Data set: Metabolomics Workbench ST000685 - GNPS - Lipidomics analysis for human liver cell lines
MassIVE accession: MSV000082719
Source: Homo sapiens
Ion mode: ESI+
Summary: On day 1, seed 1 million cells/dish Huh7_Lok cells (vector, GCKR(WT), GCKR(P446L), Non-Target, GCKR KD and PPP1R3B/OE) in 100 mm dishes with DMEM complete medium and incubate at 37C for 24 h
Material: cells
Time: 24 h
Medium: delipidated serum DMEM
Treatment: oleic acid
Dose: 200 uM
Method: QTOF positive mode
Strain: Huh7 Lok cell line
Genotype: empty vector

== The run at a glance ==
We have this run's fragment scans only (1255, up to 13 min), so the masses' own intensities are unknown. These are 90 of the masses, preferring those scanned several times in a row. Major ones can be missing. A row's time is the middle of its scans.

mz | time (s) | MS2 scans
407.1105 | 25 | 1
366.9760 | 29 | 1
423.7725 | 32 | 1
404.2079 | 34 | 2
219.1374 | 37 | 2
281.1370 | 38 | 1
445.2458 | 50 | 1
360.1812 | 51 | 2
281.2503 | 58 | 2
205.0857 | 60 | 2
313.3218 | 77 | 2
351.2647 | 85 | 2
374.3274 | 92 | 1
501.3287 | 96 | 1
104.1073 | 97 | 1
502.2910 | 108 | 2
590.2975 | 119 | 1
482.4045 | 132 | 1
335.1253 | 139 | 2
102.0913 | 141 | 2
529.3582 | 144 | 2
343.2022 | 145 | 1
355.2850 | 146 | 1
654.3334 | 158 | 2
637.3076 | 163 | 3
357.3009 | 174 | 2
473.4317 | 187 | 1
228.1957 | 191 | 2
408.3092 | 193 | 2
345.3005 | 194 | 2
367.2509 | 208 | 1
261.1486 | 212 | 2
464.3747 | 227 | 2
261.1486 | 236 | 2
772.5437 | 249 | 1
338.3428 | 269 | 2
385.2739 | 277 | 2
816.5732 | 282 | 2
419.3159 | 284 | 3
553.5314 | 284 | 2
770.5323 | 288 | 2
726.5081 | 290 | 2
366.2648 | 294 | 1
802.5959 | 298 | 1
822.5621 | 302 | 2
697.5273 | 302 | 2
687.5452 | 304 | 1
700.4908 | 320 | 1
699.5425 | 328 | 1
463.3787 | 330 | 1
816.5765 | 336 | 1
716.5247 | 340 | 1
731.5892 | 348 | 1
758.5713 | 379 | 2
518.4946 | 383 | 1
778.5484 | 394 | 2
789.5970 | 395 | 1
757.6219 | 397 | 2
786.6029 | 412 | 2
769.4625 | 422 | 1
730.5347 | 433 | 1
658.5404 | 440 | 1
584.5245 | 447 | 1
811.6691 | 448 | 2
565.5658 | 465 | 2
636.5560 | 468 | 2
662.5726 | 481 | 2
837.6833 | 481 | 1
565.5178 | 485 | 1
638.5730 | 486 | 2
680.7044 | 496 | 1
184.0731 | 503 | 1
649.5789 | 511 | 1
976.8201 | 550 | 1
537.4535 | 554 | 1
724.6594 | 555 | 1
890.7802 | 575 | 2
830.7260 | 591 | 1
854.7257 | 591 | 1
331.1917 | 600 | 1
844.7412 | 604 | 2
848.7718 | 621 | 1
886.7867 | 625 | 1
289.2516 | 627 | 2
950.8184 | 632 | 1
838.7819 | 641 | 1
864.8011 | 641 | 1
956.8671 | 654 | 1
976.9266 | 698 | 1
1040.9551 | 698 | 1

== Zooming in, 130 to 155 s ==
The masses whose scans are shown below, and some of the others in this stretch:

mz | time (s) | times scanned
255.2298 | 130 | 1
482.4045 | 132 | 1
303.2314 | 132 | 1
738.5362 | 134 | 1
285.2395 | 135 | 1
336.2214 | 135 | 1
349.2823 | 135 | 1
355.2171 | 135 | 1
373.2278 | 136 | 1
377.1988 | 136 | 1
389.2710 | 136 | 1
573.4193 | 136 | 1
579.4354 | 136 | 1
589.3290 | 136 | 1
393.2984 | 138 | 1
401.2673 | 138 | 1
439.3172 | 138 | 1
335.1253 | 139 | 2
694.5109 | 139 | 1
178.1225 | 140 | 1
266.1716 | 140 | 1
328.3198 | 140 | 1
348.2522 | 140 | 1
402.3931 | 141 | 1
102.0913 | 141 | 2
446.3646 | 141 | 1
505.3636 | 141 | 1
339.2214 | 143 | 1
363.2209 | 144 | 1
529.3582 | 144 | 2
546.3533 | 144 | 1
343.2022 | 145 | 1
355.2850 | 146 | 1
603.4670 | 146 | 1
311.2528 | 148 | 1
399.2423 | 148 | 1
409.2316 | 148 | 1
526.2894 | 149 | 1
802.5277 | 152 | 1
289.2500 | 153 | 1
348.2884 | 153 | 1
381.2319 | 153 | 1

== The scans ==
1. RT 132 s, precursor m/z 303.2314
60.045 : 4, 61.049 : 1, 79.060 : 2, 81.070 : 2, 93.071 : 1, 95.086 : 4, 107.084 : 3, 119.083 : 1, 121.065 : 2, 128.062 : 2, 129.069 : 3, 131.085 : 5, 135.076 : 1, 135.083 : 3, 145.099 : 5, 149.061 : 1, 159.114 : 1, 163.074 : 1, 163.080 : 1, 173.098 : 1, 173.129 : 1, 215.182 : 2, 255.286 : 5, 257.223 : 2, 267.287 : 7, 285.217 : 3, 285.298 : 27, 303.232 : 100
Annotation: Tentative composition C20H31O2+.

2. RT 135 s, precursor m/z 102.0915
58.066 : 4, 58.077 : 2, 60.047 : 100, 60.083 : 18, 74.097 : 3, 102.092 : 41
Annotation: Tentative composition C5H12NO+. Much of the strong signal is not assigned to this ion.

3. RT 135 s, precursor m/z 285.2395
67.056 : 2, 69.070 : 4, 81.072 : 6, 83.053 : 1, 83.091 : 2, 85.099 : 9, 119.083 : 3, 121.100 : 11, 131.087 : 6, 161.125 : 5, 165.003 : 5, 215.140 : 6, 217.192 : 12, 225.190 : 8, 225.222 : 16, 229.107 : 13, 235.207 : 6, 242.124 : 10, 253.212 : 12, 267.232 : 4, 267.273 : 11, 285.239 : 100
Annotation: Neutral losses: CH4O to 253.212. Fragments with one fitting formula: 69.070 C5H9+. No confident formula. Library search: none.

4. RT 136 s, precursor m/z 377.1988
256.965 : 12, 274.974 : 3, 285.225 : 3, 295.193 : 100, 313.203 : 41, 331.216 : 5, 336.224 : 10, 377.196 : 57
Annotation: Formula candidates: C20H30N2O3P+, score 0.13. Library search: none.

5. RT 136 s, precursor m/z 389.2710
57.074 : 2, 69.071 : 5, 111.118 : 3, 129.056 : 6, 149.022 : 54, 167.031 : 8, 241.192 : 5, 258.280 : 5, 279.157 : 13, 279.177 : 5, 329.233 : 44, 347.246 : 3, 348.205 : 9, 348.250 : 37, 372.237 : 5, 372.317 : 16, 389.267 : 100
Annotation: Tentative composition C24H37O4+. This scan alone may not settle the call.

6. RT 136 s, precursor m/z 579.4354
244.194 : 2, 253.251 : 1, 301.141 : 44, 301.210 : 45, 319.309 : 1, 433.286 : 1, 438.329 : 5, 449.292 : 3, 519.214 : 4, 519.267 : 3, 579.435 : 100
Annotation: Formula candidates: C33H59N2O6+, score 0.12. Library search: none.

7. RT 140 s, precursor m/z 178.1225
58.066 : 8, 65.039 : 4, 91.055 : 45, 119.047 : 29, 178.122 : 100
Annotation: Fragments: 91.055 C7H7+, 65.039 C5H5+. Ion formula C11H16NO+; adduct and structure open.

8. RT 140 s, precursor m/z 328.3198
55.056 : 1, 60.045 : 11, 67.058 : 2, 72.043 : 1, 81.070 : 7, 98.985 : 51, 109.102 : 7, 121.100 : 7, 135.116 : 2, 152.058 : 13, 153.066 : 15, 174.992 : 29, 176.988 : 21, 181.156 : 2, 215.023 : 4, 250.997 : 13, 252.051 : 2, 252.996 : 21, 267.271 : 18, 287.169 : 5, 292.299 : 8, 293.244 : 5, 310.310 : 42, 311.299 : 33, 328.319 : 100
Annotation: Neutral losses: H2O to 310.310, 2 H2O to 292.299. Tentative composition C20H42NO2+. This scan alone may not settle the call.

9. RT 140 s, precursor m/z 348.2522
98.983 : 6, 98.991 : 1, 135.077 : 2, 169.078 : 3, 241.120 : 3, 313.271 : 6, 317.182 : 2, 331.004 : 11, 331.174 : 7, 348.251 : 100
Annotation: Tentative composition C19H35NNaO3+. This ion alone may not settle the call.

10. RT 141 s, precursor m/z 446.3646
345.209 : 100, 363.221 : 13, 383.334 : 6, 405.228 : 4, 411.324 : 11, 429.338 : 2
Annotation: Tentative composition C28H48NO3+. Much of the strong signal is not assigned to this ion.

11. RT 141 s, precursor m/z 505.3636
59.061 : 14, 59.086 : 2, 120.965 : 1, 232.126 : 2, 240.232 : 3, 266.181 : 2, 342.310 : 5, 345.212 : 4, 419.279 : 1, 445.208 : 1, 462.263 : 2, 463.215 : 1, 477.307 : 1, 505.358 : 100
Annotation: Fragments with one fitting formula: 59.086 C4H11+, 59.061 C2H7N2+. No confident formula. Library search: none.

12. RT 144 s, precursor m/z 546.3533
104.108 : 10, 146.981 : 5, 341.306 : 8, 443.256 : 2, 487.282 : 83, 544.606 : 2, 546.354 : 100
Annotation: Losses: C3H9N (trimethylamine) to 487.282. Diagnostic: 104.108 choline. [M+Na]+ of LPC 18:0, C26H54NO7P; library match, given at the level the spectrum supports. Class: lysophosphatidylcholine.

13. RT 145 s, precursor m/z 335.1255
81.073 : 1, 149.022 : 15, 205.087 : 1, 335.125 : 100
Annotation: Tentative composition C19H20NaO4+. This scan alone may not settle the call.

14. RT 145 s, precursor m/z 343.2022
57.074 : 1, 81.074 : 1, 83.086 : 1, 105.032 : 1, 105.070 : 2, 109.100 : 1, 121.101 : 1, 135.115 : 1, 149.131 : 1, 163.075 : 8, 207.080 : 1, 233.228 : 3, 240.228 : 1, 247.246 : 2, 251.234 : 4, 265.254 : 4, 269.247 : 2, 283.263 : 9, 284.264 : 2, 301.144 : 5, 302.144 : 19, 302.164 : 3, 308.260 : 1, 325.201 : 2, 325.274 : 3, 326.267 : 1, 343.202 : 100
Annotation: Fragments with one fitting formula: 121.101 C9H13+, 105.070 C8H9+. No confident formula. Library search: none.

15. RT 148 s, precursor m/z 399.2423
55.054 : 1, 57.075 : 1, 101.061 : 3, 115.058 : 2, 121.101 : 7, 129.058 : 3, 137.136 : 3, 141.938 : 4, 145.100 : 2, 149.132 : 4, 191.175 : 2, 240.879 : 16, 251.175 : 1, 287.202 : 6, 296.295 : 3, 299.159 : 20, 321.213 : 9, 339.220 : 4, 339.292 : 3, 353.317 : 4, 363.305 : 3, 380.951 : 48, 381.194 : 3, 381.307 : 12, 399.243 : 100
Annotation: Fragments with one fitting formula: 149.132 C11H17+, 121.101 C9H13+. No confident formula. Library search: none.

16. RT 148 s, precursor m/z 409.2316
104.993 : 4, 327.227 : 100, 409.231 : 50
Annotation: Formula candidates: C21H33N2O6+, score 0.09. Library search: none.

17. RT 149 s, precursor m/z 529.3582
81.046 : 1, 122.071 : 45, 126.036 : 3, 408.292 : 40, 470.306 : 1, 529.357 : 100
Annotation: Assigned product ions: 408.292 C24H42NO2S+, 126.036 C6H8NS+, 122.071 C6H8N3+. C30H49N4O2S+; most likely C30H49N4O2S as [M]+. No structure assigned.
Structure candidates for C30H49N4O2S [M]+, most likely first:
CCCCCCCCC=CCCCCCCCC(=O)OCCc1sc[n+](Cc2cnc(C)nc2N)c1C (in silico) 0.14
none of these 0.86

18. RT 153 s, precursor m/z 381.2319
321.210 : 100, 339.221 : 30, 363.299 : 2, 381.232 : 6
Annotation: Neutral losses: C2H2O to 339.221, C2H4O2 to 321.210. No confident formula. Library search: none.

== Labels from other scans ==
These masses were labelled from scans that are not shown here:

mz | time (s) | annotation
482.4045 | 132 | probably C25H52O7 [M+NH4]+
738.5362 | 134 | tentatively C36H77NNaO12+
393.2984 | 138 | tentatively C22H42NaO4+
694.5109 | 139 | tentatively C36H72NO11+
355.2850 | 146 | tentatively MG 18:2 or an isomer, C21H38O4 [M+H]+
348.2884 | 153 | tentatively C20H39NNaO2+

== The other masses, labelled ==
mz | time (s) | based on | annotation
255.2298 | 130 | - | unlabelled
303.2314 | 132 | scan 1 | tentatively C20H31O2+
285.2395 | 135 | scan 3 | unlabelled
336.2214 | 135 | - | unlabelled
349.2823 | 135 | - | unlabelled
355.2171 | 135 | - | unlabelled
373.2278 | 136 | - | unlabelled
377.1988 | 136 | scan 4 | unlabelled
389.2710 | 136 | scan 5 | tentatively C24H37O4+
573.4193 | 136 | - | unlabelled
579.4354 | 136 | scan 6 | unlabelled
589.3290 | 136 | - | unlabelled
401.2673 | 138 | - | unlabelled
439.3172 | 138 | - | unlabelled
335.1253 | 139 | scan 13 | tentatively C19H20NaO4+
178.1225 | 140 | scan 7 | C11H16NO+
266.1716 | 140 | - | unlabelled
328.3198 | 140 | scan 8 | tentatively C20H42NO2+
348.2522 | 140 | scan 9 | tentatively C19H35NNaO3+
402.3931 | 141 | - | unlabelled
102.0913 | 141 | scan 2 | tentatively C5H12NO+ (the spectrum may be mixed)
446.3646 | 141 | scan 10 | tentatively C28H48NO3+ (the spectrum may be mixed)
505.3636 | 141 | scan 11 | unlabelled
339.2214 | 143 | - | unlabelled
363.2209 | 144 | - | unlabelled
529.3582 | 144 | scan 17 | probably C30H49N4O2S [M]+
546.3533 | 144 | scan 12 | putatively LPC 18:0, C26H54NO7P [M+Na]+
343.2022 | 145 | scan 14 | unlabelled
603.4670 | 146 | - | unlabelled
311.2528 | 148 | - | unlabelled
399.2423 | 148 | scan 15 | unlabelled
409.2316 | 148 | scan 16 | unlabelled
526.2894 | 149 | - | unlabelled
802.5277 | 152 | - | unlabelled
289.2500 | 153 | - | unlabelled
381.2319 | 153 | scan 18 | unlabelled